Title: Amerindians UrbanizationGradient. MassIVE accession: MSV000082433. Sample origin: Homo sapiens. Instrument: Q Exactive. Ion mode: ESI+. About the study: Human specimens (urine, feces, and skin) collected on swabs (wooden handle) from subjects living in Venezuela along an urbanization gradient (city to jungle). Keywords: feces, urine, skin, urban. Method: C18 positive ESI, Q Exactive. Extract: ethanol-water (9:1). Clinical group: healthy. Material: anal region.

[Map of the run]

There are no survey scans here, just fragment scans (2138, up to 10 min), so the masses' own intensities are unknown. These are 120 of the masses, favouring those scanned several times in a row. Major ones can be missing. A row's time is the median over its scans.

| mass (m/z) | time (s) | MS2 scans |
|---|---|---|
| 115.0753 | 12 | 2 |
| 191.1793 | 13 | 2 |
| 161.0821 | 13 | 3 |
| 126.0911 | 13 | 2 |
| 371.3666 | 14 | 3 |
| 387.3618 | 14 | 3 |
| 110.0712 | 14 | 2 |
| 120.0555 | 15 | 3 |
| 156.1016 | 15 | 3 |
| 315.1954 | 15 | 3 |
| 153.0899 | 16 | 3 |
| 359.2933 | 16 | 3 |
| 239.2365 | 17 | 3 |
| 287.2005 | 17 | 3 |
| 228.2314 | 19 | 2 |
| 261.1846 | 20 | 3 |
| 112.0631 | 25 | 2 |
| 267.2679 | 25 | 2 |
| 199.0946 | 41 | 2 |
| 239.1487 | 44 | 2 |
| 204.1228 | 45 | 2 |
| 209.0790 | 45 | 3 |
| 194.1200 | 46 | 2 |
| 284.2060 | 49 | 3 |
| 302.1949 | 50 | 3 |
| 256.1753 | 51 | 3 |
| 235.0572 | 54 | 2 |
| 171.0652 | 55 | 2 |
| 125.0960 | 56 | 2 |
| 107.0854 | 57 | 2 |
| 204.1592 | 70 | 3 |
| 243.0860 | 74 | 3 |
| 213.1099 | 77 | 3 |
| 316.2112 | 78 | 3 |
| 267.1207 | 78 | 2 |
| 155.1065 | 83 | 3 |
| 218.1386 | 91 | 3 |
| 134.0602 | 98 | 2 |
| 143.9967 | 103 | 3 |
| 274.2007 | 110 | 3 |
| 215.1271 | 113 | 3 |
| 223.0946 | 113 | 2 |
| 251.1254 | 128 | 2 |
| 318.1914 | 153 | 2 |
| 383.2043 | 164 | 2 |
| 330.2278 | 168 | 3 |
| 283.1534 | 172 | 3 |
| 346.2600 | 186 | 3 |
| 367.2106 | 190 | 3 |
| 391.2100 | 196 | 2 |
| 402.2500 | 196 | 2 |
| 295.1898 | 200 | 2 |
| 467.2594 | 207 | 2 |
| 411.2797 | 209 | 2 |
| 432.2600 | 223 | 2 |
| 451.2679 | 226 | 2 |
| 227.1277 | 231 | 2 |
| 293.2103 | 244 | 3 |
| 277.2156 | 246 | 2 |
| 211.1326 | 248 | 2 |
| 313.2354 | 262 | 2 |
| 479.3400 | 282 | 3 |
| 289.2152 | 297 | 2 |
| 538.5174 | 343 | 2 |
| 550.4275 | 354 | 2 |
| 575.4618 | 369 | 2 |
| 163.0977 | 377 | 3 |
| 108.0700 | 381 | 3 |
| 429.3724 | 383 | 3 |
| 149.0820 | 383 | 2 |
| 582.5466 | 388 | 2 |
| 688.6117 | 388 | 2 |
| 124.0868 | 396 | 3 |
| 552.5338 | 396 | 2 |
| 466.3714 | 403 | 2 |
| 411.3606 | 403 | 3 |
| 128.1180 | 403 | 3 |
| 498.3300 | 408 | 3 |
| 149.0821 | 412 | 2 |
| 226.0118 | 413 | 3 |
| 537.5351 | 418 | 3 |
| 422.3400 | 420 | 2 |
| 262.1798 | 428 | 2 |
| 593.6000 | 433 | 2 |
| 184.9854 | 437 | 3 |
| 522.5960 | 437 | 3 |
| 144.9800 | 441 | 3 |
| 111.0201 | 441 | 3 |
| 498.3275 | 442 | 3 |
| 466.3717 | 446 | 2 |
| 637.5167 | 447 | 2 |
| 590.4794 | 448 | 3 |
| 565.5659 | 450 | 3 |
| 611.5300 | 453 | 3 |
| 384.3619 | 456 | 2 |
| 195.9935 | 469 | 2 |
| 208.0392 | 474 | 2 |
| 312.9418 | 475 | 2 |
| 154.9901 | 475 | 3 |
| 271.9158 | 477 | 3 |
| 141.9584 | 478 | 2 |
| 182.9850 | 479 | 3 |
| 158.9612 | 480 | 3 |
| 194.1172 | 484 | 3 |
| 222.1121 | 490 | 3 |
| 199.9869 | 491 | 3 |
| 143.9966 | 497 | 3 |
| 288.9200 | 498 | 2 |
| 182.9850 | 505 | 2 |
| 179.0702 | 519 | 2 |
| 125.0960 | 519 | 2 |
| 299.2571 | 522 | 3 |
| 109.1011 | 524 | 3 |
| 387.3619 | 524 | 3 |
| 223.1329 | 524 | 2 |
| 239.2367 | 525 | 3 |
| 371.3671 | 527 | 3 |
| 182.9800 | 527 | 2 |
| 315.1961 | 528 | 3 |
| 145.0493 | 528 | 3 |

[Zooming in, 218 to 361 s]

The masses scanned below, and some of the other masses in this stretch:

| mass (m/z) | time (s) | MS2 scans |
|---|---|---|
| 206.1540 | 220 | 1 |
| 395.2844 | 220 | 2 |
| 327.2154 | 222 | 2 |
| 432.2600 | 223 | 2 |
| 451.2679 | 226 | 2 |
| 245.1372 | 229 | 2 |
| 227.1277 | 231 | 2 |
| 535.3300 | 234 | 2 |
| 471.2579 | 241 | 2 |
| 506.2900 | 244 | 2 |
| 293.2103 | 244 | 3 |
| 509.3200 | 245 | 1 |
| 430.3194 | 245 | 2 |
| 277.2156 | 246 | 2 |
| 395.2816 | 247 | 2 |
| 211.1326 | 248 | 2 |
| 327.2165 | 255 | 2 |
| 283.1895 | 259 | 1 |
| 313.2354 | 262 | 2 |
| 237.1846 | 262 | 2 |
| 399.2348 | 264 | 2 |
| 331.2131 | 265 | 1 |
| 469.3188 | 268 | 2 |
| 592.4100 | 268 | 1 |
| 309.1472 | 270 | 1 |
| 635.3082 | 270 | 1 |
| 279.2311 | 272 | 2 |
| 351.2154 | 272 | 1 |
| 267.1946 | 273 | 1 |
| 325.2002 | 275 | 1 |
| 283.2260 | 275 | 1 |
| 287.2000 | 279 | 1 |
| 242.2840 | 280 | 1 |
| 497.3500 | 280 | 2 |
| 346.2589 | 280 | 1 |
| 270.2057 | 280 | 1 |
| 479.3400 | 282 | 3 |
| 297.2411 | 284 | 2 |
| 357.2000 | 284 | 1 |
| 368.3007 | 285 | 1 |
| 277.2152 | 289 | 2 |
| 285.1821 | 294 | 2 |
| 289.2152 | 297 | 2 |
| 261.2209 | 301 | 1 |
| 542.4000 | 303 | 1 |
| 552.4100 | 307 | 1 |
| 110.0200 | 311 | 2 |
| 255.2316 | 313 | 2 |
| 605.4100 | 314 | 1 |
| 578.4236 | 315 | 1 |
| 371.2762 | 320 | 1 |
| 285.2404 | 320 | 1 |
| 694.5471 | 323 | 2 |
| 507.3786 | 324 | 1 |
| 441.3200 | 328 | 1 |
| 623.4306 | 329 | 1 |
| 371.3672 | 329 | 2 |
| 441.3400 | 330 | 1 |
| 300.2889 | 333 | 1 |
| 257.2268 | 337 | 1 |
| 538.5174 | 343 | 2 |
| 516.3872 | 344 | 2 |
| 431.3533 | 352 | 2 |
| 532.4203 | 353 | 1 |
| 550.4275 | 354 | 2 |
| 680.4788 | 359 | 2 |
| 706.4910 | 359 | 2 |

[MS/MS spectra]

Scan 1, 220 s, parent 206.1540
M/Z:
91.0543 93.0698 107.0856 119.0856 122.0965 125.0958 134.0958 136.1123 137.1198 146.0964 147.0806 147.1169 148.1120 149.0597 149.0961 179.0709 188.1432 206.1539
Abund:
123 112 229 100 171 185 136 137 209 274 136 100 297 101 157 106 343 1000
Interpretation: Ion formula C13H20NO+; adduct and structure open.
Assigned peaks: 206.1539: C13H20NO+ (precursor); 188.1432: C13H18N+ (loss of H2O); 149.0961: C10H13O+ (loss of C3H7N); 148.1120: C10H14N+ (loss of C3H6O); 147.1169: C11H15+ (loss of C2H5NO); 147.0806: C10H11O+ (loss of C3H9N); 146.0964: C10H12N+ (loss of C3H8O); 136.1123: C9H14N+ (loss of C4H6O); 134.0958: C9H12N+ (loss of C4H8O); 122.0965: C8H12N+ (loss of C5H8O); 119.0856: C9H11+ (loss of C4H9NO); 107.0856: C8H11+ (loss of C5H9NO); 93.0698: C7H9+; 91.0543: C7H7+

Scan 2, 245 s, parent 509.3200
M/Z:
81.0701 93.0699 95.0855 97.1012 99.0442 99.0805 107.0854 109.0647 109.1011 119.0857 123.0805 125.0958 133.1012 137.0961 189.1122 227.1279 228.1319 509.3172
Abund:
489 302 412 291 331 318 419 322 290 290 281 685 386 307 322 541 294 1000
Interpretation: Candidate ion formulas, none certain: C27H45N2O7+ 0.10. Fragments with one fitting formula: 119.0857 C9H11+, 109.1011 C8H13+, 107.0854 C8H11+, 97.1012 C7H13+, 95.0855 C7H11+, 93.0699 C7H9+, 81.0701 C6H9+.

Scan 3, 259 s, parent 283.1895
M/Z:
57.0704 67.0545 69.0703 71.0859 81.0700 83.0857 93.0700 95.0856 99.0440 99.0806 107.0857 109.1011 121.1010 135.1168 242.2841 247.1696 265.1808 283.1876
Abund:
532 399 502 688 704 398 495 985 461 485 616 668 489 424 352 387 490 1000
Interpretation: Level 3: related to the [M+H]+ ion of 1-methyl-4-(6-methylhept-5-en-2-yl)-2,3-dioxabicyclo[2.2.2]oct-5-ene, CC(C)=CCCC(C)C12C=CC(C)(CC1)OO2, with +CH2O2 (+46.0055 Da). Ion C16H27O4+, neutral C16H26O4. The scaffold is a hypothesis.
Assigned peaks: 283.1876: C16H27O4+ (precursor); 265.1808: C16H25O3+ (loss of H2O); 247.1696: C16H23O2+ (loss of 2 H2O); 135.1168: C10H15+; 109.1011: C8H13+; 107.0857: C8H11+; 95.0856: C7H11+; 93.0700: C7H9+; 83.0857: C6H11+; 81.0700: C6H9+; 69.0703: C5H9+; 67.0545: C5H7+; 57.0704: C4H9+

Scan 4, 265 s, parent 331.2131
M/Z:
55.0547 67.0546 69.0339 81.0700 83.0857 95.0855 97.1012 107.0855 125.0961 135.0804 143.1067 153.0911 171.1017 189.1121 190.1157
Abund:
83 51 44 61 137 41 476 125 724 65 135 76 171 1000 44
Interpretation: C17H31O6+; most likely C17H30O6 as [M+H]+. No structure assigned.
Assigned peaks: 189.1121: C9H17O4+; 171.1017: C9H15O3+; 153.0911: C9H13O2+; 143.1067: C8H15O2+; 135.0804: C9H11O+; 107.0855: C8H11+; 97.1012: C7H13+; 95.0855: C7H11+; 83.0857: C6H11+; 81.0700: C6H9+; 69.0339: C4H5O+; 67.0546: C5H7+; 55.0547: C4H7+
Possible structures for C17H30O6 [M+H]+ (probability): O=C(O)CCCCCCCOC(=O)CCCCCCCC(=O)O (in silico): 10%; none of these: 90%

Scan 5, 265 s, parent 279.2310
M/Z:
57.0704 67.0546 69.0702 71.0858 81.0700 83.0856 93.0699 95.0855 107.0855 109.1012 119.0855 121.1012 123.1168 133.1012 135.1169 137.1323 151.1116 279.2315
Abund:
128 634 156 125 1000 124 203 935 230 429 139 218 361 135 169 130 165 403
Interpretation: Ion formula C18H31O2+; adduct and structure open. Class: Fatty Acyls.
Assigned peaks: 279.2315: C18H31O2+ (precursor); 151.1116: C10H15O+; 137.1323: C10H17+; 135.1169: C10H15+; 123.1168: C9H15+; 119.0855: C9H11+; 109.1012: C8H13+; 107.0855: C8H11+; 95.0855: C7H11+; 93.0699: C7H9+; 83.0856: C6H11+; 81.0700: C6H9+; 71.0858: C5H11+; 69.0702: C5H9+; 67.0546: C5H7+; 57.0704: C4H9+

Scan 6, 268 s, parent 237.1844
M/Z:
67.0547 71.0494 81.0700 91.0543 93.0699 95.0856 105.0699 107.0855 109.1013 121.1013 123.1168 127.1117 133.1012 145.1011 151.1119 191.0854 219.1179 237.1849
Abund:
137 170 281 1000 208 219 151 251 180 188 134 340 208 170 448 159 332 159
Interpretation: Ion formula C15H25O2+; adduct and structure open.
Assigned peaks: 237.1849: C15H25O2+ (precursor); 151.1119: C10H15O+ (loss of C5H10O); 127.1117: C8H15O+; 123.1168: C9H15+; 109.1013: C8H13+; 107.0855: C8H11+; 105.0699: C8H9+; 95.0856: C7H11+; 93.0699: C7H9+; 91.0543: C7H7+; 81.0700: C6H9+; 71.0494: C4H7O+; 67.0547: C5H7+

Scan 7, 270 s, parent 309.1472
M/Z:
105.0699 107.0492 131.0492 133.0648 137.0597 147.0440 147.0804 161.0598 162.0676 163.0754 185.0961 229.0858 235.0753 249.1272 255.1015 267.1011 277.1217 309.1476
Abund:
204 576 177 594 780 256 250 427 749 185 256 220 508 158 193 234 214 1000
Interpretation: Ion formula C20H21O3+; adduct and structure open.
Assigned peaks: 309.1476: C20H21O3+ (precursor); 277.1217: C19H17O2+ (loss of CH4O); 267.1011: C17H15O3+ (loss of C3H6); 255.1015: C16H15O3+ (loss of C4H6); 249.1272: C18H17O+ (loss of C2H4O2); 235.0753: C16H11O2+ (loss of C4H10O); 229.0858: C14H13O3+ (loss of C6H8); 185.0961: C13H13O+; 163.0754: C10H11O2+; 162.0676: C10H10O2+•; 161.0598: C10H9O2+; 147.0804: C10H11O+; 147.0440: C9H7O2+; 137.0597: C8H9O2+; 133.0648: C9H9O+; 131.0492: C9H7O+; 107.0492: C7H7O+; 105.0699: C8H9+

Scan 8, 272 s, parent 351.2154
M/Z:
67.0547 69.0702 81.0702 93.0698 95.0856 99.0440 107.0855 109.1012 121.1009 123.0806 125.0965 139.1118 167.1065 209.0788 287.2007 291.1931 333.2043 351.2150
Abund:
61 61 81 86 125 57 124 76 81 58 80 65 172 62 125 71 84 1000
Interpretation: Ion formula C20H31O5+; adduct and structure open.
Assigned peaks: 351.2150: C20H31O5+ (precursor); 333.2043: C20H29O4+ (loss of H2O); 287.2007: C19H27O2+ (loss of CH2O2 + H2O); 167.1065: C10H15O2+; 139.1118: C9H15O+; 123.0806: C8H11O+; 109.1012: C8H13+; 107.0855: C8H11+; 99.0440: C5H7O2+; 95.0856: C7H11+; 93.0698: C7H9+; 81.0702: C6H9+; 69.0702: C5H9+; 67.0547: C5H7+

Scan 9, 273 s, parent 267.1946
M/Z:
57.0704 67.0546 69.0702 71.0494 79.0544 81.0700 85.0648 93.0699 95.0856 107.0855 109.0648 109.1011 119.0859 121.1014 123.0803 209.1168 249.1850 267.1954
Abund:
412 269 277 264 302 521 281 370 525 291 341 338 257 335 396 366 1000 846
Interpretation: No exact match. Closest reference: FA 18:3;O2 ([M+H-H2O]+ 293.2111), shifted by -26.0157 (-C2H2). Ion formula C16H27O3+. The scaffold is a hypothesis.
Assigned peaks: 267.1954: C16H27O3+ (precursor); 249.1850: C16H25O2+ (loss of H2O); 123.0803: C8H11O+; 119.0859: C9H11+; 109.1011: C8H13+; 109.0648: C7H9O+; 107.0855: C8H11+; 95.0856: C7H11+; 93.0699: C7H9+; 85.0648: C5H9O+; 81.0700: C6H9+; 79.0544: C6H7+; 71.0494: C4H7O+; 69.0702: C5H9+; 67.0546: C5H7+; 57.0704: C4H9+

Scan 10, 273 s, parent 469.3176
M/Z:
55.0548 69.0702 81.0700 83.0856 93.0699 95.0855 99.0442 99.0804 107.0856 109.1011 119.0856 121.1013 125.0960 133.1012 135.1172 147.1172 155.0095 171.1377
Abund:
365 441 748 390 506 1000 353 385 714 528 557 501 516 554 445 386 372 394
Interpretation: Ion formula probably C26H45O7+. Another ion of the same compound would help confirm this.
Assigned peaks: 171.1377: C10H19O2+; 147.1172: C11H15+; 135.1172: C10H15+; 119.0856: C9H11+; 109.1011: C8H13+; 107.0856: C8H11+; 99.0804: C6H11O+; 99.0442: C5H7O2+; 95.0855: C7H11+; 93.0699: C7H9+; 83.0856: C6H11+; 81.0700: C6H9+; 69.0702: C5H9+; 55.0548: C4H7+

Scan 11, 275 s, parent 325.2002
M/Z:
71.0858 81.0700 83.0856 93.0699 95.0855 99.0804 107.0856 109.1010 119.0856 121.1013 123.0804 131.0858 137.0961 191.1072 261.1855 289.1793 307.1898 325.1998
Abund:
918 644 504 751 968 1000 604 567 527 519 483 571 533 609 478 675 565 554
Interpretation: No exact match. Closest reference: FA 18:3;O2 ([M+H-H2O]+ 293.2111), shifted by +31.9898 (+O2). That gives C18H29O5+. The formula is firmer than the structure.
Assigned peaks: 325.1998: C18H29O5+ (precursor); 307.1898: C18H27O4+ (loss of H2O); 191.1072: C12H15O2+; 137.0961: C9H13O+; 131.0858: C10H11+; 123.0804: C8H11O+; 119.0856: C9H11+; 109.1010: C8H13+; 107.0856: C8H11+; 95.0855: C7H11+; 93.0699: C7H9+; 83.0856: C6H11+; 81.0700: C6H9+

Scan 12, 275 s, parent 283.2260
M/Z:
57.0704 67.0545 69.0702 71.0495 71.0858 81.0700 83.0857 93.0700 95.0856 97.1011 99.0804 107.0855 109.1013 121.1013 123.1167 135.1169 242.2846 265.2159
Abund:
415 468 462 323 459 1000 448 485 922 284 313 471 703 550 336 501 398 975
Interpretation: Ion formula C17H31O3+; adduct and structure open.
Assigned peaks: 265.2159: C17H29O2+ (loss of H2O); 135.1169: C10H15+; 123.1167: C9H15+; 109.1013: C8H13+; 107.0855: C8H11+; 99.0804: C6H11O+; 97.1011: C7H13+; 95.0856: C7H11+; 93.0700: C7H9+; 83.0857: C6H11+; 81.0700: C6H9+; 71.0858: C5H11+; 71.0495: C4H7O+; 69.0702: C5H9+; 67.0545: C5H7+; 57.0704: C4H9+

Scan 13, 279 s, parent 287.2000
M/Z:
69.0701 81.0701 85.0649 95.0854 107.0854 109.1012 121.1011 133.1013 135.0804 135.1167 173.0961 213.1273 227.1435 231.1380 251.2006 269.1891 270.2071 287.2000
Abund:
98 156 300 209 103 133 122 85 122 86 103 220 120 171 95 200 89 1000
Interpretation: Ion formula C19H27O2+; adduct and structure open.
Assigned peaks: 287.2000: C19H27O2+ (precursor); 269.1891: C19H25O+ (loss of H2O); 231.1380: C15H19O2+ (loss of C4H8); 227.1435: C16H19O+ (loss of C3H8O); 213.1273: C15H17O+ (loss of C4H10O); 173.0961: C12H13O+; 135.1167: C10H15+; 135.0804: C9H11O+; 109.1012: C8H13+; 107.0854: C8H11+; 95.0854: C7H11+; 85.0649: C5H9O+; 81.0701: C6H9+; 69.0701: C5H9+

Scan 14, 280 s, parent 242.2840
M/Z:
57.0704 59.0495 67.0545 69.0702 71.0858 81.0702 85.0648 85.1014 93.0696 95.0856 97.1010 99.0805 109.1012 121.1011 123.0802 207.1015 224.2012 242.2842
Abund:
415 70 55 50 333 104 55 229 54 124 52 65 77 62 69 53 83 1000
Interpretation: Ion formula C16H36N+; adduct and structure open.
Assigned peaks: 242.2842: C16H36N+ (precursor); 97.1010: C7H13+; 85.1014: C6H13+; 71.0858: C5H11+; 69.0702: C5H9+; 57.0704: C4H9+

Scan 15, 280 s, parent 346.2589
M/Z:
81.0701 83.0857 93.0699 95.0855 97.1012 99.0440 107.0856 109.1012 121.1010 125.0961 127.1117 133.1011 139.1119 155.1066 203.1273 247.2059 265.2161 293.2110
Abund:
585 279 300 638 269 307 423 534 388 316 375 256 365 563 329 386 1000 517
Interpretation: C18H36NO5+; most likely C18H32O5 as [M+NH4]+. No structure assigned.
Assigned peaks: 293.2110: C18H29O3+ (loss of 2 H2O + NH3); 265.2161: C17H29O2+; 247.2059: C17H27O+; 203.1273: C10H19O4+; 155.1066: C9H15O2+; 139.1119: C9H15O+; 127.1117: C8H15O+; 109.1012: C8H13+; 107.0856: C8H11+; 99.0440: C5H7O2+; 97.1012: C7H13+; 95.0855: C7H11+; 93.0699: C7H9+; 83.0857: C6H11+; 81.0701: C6H9+

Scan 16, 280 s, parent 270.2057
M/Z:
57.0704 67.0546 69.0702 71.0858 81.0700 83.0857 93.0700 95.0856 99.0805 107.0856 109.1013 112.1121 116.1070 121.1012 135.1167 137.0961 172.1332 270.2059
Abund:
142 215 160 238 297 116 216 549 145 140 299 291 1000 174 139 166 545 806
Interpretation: C15H28NO3+; most likely C15H27NO3 as [M+H]+. No structure assigned.
Assigned peaks: 270.2059: C15H28NO3+ (precursor); 172.1332: C9H18NO2+ (loss of C6H10O); 137.0961: C9H13O+; 135.1167: C10H15+; 116.1070: C6H14NO+; 112.1121: C7H14N+; 109.1013: C8H13+; 107.0856: C8H11+; 99.0805: C6H11O+; 95.0856: C7H11+; 93.0700: C7H9+; 83.0857: C6H11+; 81.0700: C6H9+; 71.0858: C5H11+; 69.0702: C5H9+; 67.0546: C5H7+; 57.0704: C4H9+

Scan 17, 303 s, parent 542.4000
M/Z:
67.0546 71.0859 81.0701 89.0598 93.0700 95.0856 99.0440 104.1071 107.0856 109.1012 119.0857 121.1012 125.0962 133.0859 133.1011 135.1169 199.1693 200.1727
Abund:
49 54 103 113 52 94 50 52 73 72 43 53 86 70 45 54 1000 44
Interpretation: Candidate ion formulas, none certain: C37H52NO2+ 0.23. Fragments with one fitting formula: 135.1169 C10H15+, 109.1012 C8H13+, 107.0856 C8H11+, 104.1071 C5H14NO+, 95.0856 C7H11+, 93.0700 C7H9+, 89.0598 C4H9O2+, 81.0701 C6H9+, 71.0859 C5H11+.

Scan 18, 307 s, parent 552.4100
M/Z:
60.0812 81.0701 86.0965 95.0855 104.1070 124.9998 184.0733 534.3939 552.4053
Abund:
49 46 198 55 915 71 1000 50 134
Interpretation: Fragments with one fitting formula: 104.1070 C5H14NO+, 95.0855 C7H11+, 86.0965 C5H12N+.

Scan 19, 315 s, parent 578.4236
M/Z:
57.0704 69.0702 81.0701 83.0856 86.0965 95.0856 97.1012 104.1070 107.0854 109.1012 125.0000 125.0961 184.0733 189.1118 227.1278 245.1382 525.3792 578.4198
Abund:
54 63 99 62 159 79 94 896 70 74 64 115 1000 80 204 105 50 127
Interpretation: Fragments with one fitting formula: 109.1012 C8H13+, 107.0854 C8H11+, 104.1070 C5H14NO+, 97.1012 C7H13+, 95.0856 C7H11+, 86.0965 C5H12N+, 83.0856 C6H11+, 81.0701 C6H9+, 69.0702 C5H9+, 57.0704 C4H9+.

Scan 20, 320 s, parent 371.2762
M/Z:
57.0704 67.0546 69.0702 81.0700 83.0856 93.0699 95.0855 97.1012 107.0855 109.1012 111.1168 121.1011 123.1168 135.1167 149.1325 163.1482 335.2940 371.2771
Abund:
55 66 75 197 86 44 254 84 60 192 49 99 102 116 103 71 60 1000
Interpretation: C19H40NaO5+; most likely C19H40O5 as [M+Na]+. No structure assigned. Another ion of the same compound would help confirm this.
Assigned peaks: 371.2771: C19H40NaO5+ (precursor); 163.1482: C12H19+; 149.1325: C11H17+; 135.1167: C10H15+; 123.1168: C9H15+; 111.1168: C8H15+; 109.1012: C8H13+; 107.0855: C8H11+; 97.1012: C7H13+; 95.0855: C7H11+; 93.0699: C7H9+; 83.0856: C6H11+; 81.0700: C6H9+; 69.0702: C5H9+; 67.0546: C5H7+; 57.0704: C4H9+

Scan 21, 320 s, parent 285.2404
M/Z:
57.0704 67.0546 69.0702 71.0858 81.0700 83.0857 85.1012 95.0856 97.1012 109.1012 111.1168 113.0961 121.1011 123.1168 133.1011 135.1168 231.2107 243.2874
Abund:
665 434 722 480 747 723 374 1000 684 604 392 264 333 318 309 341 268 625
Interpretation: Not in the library, but it fragments like FA 18:2;O offset by -12.0000 = -C. Ion C17H33O3+, neutral C17H32O3. The formula is firmer than the structure.
Assigned peaks: 231.2107: C17H27+ (loss of 3 H2O); 135.1168: C10H15+; 123.1168: C9H15+; 113.0961: C7H13O+; 111.1168: C8H15+; 109.1012: C8H13+; 97.1012: C7H13+; 95.0856: C7H11+; 85.1012: C6H13+; 83.0857: C6H11+; 81.0700: C6H9+; 71.0858: C5H11+; 69.0702: C5H9+; 67.0546: C5H7+; 57.0704: C4H9+

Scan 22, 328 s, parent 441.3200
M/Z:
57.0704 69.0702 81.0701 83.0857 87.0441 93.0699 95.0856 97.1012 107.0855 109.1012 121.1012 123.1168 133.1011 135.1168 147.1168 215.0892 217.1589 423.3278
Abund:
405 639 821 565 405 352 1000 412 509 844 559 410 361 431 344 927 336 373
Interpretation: Ion formula C25H45O6+; adduct and structure open. Another ion of the same compound would help confirm this.
Assigned peaks: 217.1589: C15H21O+; 147.1168: C11H15+; 135.1168: C10H15+; 123.1168: C9H15+; 109.1012: C8H13+; 107.0855: C8H11+; 97.1012: C7H13+; 95.0856: C7H11+; 93.0699: C7H9+; 87.0441: C4H7O2+; 83.0857: C6H11+; 81.0701: C6H9+; 69.0702: C5H9+; 57.0704: C4H9+

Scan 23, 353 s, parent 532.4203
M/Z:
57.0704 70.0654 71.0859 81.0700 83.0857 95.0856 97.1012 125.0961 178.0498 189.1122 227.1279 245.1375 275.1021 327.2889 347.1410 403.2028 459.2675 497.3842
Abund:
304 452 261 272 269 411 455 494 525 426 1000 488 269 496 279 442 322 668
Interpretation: Ion formula C29H58NO7+; adduct and structure open. Class: Glycerolipids.
Assigned peaks: 497.3842: C29H53O6+ (loss of H2O + NH3); 327.2889: C20H39O3+; 245.1375: C12H21O5+; 227.1279: C12H19O4+; 189.1122: C9H17O4+; 178.0498: C9H8NO3+; 97.1012: C7H13+; 95.0856: C7H11+; 83.0857: C6H11+; 81.0700: C6H9+; 71.0859: C5H11+; 57.0704: C4H9+

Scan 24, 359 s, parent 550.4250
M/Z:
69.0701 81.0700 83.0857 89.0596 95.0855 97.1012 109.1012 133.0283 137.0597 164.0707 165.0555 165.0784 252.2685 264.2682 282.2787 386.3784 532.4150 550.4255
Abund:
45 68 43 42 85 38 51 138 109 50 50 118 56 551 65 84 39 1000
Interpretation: C36H56NO3+; most likely C36H55NO3 as [M+H]+. No structure assigned.
Assigned peaks: 550.4255: C36H56NO3+ (precursor); 532.4150: C36H54NO2+ (loss of H2O); 386.3784: C27H48N+; 282.2787: C18H36NO+; 264.2682: C18H34N+; 252.2685: C17H34N+; 165.0784: C9H11NO2+•; 165.0555: C9H9O3+; 164.0707: C9H10NO2+; 137.0597: C8H9O2+; 133.0283: C8H5O2+; 109.1012: C8H13+; 97.1012: C7H13+; 95.0855: C7H11+; 83.0857: C6H11+; 81.0700: C6H9+; 69.0701: C5H9+

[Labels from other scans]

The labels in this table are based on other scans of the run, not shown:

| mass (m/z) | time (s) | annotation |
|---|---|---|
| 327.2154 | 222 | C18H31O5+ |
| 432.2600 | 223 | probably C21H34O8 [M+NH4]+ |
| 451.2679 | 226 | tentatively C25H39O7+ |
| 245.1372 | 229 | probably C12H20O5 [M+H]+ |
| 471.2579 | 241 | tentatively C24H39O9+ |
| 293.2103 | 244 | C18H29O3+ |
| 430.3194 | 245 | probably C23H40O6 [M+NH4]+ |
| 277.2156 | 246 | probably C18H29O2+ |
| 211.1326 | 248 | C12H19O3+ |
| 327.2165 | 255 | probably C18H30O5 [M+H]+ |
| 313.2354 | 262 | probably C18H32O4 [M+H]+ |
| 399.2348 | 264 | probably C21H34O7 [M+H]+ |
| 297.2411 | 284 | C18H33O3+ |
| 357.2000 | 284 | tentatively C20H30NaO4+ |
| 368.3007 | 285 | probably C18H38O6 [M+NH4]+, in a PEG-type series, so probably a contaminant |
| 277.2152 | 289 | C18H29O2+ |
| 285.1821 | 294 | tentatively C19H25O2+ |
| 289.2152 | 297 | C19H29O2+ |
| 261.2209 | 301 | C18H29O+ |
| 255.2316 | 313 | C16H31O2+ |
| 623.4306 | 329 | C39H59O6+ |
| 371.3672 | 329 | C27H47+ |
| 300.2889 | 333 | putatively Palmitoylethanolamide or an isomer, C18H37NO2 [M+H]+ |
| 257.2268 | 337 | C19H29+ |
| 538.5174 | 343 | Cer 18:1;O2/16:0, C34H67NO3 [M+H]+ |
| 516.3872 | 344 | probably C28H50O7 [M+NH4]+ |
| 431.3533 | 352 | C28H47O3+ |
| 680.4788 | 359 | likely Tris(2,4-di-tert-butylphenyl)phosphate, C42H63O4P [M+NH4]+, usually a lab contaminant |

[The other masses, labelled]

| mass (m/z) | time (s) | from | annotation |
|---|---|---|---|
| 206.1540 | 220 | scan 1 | C13H20NO+ |
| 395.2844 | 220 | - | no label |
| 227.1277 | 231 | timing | probably [M+H-H2O]+ of the molecule that gives 245.1372 (C12H20O5) |
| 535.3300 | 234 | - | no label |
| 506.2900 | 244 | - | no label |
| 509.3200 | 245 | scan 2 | no label |
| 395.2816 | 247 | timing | probably [M+H-H2O]+ of the molecule that gives 430.3194 (C23H40O6) |
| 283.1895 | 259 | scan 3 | probably C16H26O4 [M+H]+ |
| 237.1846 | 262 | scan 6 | C15H25O2+ |
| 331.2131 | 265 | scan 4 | probably C17H30O6 [M+H]+ |
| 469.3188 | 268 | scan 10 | tentatively C26H45O7+ |
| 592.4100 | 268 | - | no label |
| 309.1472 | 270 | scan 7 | C20H21O3+ |
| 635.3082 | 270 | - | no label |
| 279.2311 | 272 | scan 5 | C18H31O2+ |
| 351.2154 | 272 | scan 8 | C20H31O5+ |
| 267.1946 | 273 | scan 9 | C16H27O3+ |
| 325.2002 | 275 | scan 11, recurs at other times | C18H29O5+ (perhaps background, or a peak's tail) |
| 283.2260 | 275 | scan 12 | C17H31O3+ |
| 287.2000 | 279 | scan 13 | C19H27O2+ |
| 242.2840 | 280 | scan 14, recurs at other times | C16H36N+ (perhaps background, or a peak's tail) |
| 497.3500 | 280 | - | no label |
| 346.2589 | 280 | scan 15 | probably C18H32O5 [M+NH4]+ |
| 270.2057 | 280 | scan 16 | probably C15H27NO3 [M+H]+ |
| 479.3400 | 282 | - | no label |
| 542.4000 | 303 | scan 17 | no label |
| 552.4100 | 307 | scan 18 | no label |
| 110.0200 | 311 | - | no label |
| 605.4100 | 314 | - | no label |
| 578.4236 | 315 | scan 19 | no label |
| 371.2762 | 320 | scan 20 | probably C19H40O5 [M+Na]+ |
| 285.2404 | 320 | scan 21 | C17H33O3+ |
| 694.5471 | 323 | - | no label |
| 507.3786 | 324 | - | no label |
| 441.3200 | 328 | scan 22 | probably C25H45O6+ |
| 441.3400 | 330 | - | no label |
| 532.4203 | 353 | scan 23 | C29H58NO7+ |
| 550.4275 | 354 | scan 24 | probably C36H55NO3 [M+H]+ |
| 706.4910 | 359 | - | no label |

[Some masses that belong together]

- At 229 s, 2 masses probably come from one molecule, C12H20O5: 245.1372 [M+H]+ and 227.1277 [M+H-H2O]+.
- At 245 s, 2 masses probably come from one molecule, C23H40O6: 430.3194 [M+NH4]+ and 395.2816 [M+H-H2O]+.